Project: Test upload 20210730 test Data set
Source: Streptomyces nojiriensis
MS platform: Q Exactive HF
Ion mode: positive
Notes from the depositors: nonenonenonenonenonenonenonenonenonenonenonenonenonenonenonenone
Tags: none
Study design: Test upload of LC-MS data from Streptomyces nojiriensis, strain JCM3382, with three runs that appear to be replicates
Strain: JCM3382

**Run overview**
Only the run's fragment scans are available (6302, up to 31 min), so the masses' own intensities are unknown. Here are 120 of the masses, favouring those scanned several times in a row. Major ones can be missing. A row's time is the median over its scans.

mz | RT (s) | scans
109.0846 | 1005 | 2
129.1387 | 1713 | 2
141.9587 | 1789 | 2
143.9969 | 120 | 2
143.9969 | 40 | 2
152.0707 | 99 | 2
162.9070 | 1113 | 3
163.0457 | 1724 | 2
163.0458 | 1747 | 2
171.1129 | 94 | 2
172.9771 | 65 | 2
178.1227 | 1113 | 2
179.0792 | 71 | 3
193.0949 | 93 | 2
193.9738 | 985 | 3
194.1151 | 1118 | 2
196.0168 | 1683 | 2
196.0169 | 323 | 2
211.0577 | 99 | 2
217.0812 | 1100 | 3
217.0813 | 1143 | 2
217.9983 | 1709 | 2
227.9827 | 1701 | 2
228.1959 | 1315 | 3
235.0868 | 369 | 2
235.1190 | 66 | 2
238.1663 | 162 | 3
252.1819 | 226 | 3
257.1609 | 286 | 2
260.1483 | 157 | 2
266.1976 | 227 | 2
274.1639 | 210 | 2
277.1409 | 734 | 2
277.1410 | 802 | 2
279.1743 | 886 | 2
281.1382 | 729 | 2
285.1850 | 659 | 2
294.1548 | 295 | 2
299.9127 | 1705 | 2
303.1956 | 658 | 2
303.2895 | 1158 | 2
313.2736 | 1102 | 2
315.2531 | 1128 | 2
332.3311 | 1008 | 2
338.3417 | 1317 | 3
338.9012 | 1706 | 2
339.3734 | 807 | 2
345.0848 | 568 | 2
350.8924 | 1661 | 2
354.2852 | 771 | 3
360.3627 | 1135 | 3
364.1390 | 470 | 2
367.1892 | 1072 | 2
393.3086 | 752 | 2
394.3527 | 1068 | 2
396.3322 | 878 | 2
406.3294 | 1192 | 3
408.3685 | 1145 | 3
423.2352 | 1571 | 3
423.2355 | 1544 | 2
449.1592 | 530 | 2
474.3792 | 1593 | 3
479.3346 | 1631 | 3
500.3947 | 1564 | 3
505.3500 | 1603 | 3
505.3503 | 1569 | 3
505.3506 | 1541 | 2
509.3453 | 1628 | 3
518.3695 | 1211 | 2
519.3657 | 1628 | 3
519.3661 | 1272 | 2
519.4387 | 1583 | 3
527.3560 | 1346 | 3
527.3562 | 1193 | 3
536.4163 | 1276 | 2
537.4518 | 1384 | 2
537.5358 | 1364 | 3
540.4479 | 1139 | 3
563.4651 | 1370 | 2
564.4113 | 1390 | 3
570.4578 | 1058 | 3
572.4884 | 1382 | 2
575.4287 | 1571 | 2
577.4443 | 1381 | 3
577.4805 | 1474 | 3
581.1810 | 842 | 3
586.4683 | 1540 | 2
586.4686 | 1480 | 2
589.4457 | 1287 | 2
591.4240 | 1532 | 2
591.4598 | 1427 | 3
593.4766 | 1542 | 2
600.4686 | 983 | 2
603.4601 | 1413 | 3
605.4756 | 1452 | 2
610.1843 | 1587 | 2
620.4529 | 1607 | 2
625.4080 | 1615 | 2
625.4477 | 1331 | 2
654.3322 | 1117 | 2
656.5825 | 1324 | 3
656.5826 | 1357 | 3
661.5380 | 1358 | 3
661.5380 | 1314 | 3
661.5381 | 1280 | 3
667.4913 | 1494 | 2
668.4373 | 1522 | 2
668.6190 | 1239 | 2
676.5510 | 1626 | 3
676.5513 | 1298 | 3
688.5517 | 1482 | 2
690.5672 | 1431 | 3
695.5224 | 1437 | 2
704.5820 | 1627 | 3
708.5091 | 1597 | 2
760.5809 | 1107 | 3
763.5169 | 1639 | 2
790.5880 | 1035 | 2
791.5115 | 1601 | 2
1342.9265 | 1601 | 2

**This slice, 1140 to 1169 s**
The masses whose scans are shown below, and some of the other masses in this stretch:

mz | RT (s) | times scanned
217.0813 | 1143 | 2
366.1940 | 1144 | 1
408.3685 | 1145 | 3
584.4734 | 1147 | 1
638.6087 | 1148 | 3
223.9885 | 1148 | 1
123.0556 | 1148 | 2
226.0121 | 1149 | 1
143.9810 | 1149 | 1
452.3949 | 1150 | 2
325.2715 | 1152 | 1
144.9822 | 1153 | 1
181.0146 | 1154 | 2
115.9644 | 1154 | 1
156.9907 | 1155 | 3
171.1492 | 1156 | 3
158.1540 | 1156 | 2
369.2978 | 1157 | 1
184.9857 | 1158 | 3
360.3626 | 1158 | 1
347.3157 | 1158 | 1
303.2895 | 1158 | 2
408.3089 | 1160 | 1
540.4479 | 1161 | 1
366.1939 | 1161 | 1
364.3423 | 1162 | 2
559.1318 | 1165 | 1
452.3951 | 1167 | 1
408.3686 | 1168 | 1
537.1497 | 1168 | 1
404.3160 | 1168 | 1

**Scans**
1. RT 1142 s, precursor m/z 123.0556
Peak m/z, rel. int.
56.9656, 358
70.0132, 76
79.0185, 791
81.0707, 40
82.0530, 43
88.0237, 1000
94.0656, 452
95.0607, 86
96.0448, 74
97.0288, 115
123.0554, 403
Ion C6H7N2O+, likely [M+H]+ of C6H6N2O; structure open. Much of the strong signal is not assigned to this ion.

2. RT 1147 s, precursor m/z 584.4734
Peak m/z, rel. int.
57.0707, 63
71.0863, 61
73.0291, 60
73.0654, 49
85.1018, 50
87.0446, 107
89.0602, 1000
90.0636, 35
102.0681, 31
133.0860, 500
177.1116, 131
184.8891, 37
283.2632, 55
[M+NH4]+ of C30H62O9; a weak lead is CCCCCCCCCCCCCCOCCOCCOCCOCCOCCOCCOCCOCCO or something close to it. Likely class: Organooxygen compounds.
Assigned peaks: 283.2632 = C18H35O2+; 177.1116 = C8H17O4+; 133.0860 = C6H13O3+; 89.0602 = C4H9O2+; 87.0446 = C4H7O2+; 85.1018 = C6H13+; 73.0654 = C4H9O+; 73.0291 = C3H5O2+; 71.0863 = C5H11+; 57.0707 = C4H9+

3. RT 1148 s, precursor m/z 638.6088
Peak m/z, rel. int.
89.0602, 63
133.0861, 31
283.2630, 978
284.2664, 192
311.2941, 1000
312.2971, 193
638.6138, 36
Ion formula probably C40H80NO4+.

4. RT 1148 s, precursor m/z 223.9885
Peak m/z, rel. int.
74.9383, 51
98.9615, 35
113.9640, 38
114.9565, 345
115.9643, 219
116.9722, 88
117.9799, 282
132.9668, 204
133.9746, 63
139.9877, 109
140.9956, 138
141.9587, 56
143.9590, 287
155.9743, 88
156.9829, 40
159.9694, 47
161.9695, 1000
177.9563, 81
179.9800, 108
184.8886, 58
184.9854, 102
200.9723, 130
Reads as inorganic or metal-containing ion.

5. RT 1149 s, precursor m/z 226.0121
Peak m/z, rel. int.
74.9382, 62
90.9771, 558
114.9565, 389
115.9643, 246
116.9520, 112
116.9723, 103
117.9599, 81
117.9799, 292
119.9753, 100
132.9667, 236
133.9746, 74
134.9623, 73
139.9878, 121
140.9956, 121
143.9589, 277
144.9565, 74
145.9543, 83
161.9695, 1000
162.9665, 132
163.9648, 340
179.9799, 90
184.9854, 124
Reads as inorganic or metal-containing ion.

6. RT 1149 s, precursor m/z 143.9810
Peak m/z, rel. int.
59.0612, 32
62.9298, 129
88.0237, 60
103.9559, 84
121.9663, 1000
Reads as inorganic or metal-containing ion.

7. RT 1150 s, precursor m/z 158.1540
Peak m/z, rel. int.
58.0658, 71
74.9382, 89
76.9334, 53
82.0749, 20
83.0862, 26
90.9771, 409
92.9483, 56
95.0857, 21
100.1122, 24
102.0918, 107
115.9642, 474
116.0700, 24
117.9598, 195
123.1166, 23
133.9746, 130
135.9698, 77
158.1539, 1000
Ion formula probably C9H20NO+.

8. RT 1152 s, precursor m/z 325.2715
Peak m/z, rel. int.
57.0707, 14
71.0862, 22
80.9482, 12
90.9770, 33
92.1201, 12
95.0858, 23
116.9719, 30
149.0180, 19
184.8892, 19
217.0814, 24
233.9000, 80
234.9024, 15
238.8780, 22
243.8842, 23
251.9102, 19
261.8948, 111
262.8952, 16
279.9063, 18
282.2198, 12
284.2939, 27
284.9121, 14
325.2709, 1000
The ion is C18H38NaO3+. Another ion of the same compound would help confirm this.

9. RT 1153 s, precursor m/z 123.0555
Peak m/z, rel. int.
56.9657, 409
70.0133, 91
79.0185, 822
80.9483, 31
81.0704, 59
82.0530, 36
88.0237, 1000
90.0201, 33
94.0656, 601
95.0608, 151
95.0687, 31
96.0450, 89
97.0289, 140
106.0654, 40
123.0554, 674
Ion C6H7N2O+, likely [M+H]+ of C6H6N2O; structure open. Much of the strong signal is not assigned to this ion.

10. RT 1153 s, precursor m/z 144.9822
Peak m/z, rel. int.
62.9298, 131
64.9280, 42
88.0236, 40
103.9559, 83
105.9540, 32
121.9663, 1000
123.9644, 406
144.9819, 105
Reads as inorganic or metal-containing ion.

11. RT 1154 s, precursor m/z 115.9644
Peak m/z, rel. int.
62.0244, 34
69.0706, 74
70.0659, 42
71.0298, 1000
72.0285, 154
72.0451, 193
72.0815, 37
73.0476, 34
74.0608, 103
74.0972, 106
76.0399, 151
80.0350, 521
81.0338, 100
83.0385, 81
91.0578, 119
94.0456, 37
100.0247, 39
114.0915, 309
No confident formula. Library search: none.

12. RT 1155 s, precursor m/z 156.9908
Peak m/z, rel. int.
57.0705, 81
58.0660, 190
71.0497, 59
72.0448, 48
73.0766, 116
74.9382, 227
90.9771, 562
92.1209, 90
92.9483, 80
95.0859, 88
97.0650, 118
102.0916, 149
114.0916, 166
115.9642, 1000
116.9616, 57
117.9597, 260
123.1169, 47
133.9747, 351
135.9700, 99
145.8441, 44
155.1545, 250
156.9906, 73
No confident formula. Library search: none.

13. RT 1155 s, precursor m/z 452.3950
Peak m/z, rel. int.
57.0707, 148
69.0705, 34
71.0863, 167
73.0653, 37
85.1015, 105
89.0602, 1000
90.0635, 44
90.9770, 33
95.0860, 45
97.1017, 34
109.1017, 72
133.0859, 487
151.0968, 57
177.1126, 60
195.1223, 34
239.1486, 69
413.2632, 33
[M+NH4]+ of C24H50O6; a weak lead is CCCCCCCCCCCCCCOCCOCCOCCOCCOCCO or something close to it. Likely class: Organooxygen compounds.
Assigned peaks: 239.1486 = C10H23O6+; 151.0968 = C6H15O4+; 109.1017 = C8H13+; 95.0860 = C7H11+; 85.1015 = C6H13+; 71.0863 = C5H11+; 57.0707 = C4H9+

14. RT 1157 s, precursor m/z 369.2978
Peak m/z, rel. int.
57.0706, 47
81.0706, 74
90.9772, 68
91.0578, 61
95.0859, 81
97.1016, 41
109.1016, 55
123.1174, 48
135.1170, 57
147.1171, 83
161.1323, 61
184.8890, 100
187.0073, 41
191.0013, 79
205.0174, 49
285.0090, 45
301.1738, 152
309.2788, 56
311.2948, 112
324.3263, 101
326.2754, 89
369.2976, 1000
Small ions: 147.1171 C11H15+, 135.1170 C10H15+, 123.1174 C9H15+, 109.1016 C8H13+, 97.1016 C7H13+, 95.0859 C7H11+. No confident formula. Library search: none.

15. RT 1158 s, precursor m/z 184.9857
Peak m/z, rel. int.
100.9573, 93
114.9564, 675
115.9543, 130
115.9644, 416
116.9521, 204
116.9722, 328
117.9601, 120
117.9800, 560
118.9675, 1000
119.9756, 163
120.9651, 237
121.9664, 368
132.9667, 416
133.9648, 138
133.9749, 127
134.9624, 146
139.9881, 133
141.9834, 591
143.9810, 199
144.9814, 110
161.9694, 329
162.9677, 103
Reads as inorganic or metal-containing ion.

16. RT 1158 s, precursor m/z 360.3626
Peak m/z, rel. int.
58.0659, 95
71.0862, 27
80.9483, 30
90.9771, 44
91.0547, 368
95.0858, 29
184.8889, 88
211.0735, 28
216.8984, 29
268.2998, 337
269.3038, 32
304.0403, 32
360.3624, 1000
[M]+ of C25H46N; probably Cetalkonium, CCCCCCCCCCCCCCCC[N+](C)(C)Cc1ccccc1 or a near isomer. Likely class: Benzene and substituted derivatives.
Assigned peaks: 360.3624 = C25H46N+ (precursor); 268.2998 = C18H38N+ (loss of C7H8); 95.0858 = C7H11+; 91.0547 = C7H7+; 71.0862 = C5H11+; 58.0659 = C3H8N+

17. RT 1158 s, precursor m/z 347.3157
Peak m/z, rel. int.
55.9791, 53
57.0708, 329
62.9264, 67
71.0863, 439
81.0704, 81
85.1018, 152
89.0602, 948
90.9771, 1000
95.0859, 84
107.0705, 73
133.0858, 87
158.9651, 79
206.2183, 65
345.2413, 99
Ion formula probably C20H43O4+. This spectrum alone may not be enough to confirm it.
Assigned peaks: 107.0705 = C4H11O3+; 95.0859 = C7H11+; 85.1018 = C6H13+; 81.0704 = C6H9+; 71.0863 = C5H11+; 57.0708 = C4H9+
Possible structures for C20H42O4 [M+H]+ (probability): 2-[2-(2-tetradecoxyethoxy)ethoxy]ethanol, CCCCCCCCCCCCCCOCCOCCOCCO 0.11; CCCCCCCCCCCCOCCOCC(C)OCC(C)O (in silico) 0.04; something else 0.85

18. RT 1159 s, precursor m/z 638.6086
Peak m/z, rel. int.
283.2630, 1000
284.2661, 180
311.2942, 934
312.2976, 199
Ion formula probably C40H80NO4+.
Assigned peaks: 311.2942 = C20H39O2+; 283.2630 = C18H35O2+

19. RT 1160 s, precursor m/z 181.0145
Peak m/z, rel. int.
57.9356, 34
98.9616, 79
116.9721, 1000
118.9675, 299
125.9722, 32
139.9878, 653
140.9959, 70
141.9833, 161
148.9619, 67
Reads as inorganic or metal-containing ion.

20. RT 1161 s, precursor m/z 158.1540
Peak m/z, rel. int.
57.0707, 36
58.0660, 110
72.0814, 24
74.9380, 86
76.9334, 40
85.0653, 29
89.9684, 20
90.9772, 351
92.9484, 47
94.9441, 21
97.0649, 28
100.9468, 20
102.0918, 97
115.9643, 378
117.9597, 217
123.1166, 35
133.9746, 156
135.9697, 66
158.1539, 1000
Ion formula probably C9H20NO+.

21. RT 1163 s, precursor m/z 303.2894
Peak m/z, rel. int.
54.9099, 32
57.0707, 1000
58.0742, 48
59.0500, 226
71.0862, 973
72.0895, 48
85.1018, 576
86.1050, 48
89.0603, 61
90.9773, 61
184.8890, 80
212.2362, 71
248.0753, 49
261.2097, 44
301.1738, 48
[M+H]+ of C18H38O3; a weak lead is 1-(1-dodecoxypropan-2-yloxy)propan-2-ol, CCCCCCCCCCCCOCC(C)OCC(C)O or something close to it. Likely class: Organooxygen compounds.
Assigned peaks: 85.1018 = C6H13+; 71.0862 = C5H11+; 59.0500 = C3H7O+; 57.0707 = C4H9+

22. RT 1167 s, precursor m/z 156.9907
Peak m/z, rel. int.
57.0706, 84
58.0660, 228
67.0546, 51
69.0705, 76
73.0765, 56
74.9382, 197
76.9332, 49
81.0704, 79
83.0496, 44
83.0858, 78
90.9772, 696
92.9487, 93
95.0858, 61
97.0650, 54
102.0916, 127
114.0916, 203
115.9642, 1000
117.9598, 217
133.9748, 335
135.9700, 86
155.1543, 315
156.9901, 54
No confident formula. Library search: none.

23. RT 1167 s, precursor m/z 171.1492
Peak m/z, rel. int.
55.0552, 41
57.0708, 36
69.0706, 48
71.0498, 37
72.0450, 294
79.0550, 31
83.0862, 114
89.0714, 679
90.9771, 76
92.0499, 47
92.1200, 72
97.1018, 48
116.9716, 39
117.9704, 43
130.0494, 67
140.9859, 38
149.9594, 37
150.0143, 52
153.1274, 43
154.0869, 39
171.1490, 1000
[M+H]+ of C9H18N2O; a weak lead is 3-Cyclohexyl-1,1-dimethylurea, CN(C)C(=O)NC1CCCCC1 or something close to it.
Assigned peaks: 171.1490 = C9H19N2O+ (precursor); 97.1018 = C7H13+ (loss of C2H6N2O); 92.0499 = C6H6N+; 89.0714 = C3H9N2O+ (loss of C6H10); 83.0862 = C6H11+ (loss of C3H8N2O); 79.0550 = C6H7+; 72.0450 = C3H6NO+ (loss of C6H13N); 71.0498 = C4H7O+; 69.0706 = C5H9+; 57.0708 = C4H9+; 55.0552 = C4H7+
Possible structures for C9H18N2O [M+H]+ (probability): 3-Cyclohexyl-1,1-dimethylurea, CN(C)C(=O)NC1CCCCC1 0.47; something else 0.53

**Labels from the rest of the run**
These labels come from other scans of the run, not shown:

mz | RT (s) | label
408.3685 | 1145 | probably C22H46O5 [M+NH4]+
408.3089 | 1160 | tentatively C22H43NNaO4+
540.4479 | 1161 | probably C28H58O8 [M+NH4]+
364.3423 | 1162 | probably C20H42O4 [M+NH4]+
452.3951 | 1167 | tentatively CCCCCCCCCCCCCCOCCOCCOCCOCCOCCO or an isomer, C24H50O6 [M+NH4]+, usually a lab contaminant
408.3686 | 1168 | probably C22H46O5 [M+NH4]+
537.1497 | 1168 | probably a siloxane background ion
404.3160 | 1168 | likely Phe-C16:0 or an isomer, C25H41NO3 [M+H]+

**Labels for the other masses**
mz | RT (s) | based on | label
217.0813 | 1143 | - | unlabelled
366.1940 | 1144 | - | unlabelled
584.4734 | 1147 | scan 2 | tentatively CCCCCCCCCCCCCCOCCOCCOCCOCCOCCOCCOCCOCCO or an isomer, C30H62O9 [M+NH4]+, usually a lab contaminant
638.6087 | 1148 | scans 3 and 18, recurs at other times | tentatively C40H80NO4+ (perhaps background, or a peak's tail)
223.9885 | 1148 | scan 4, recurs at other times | probably an inorganic or metal-containing ion (perhaps background, or a peak's tail)
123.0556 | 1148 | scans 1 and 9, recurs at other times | probably C6H6N2O [M+H]+ (the spectrum may be mixed) (perhaps background, or a peak's tail)
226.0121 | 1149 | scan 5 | probably an inorganic or metal-containing ion
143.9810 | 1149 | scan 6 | probably an inorganic or metal-containing ion
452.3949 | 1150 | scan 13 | tentatively CCCCCCCCCCCCCCOCCOCCOCCOCCOCCO or an isomer, C24H50O6 [M+NH4]+, usually a lab contaminant
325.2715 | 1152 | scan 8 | probably C18H38NaO3+
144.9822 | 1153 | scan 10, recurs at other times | probably an inorganic or metal-containing ion (perhaps background, or a peak's tail)
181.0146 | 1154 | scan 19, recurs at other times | probably an inorganic or metal-containing ion (perhaps background, or a peak's tail)
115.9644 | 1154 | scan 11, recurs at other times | unlabelled (perhaps background, or a peak's tail)
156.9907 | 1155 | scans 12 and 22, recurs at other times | unlabelled (perhaps background, or a peak's tail)
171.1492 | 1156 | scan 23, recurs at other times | tentatively 3-Cyclohexyl-1,1-dimethylurea or an isomer, C9H18N2O [M+H]+ (perhaps background, or a peak's tail)
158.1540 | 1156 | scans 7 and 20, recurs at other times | tentatively C9H20NO+ (perhaps background, or a peak's tail)
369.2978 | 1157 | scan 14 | unlabelled
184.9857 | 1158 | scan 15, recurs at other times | probably an inorganic or metal-containing ion (perhaps background, or a peak's tail)
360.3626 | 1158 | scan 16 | likely Cetalkonium or an isomer, C25H46N [M]+, usually a lab contaminant
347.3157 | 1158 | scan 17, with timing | probably [M+H]+ of the molecule that gives 364.3423 (C20H42O4)
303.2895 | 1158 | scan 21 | tentatively 1-(1-dodecoxypropan-2-yloxy)propan-2-ol or an isomer, C18H38O3 [M+H]+, usually a lab contaminant
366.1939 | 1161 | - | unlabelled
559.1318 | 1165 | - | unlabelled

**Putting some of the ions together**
- At 1162 s, 2 masses probably come from one molecule, C20H42O4: 364.3423 [M+NH4]+ and 347.3157 [M+H]+.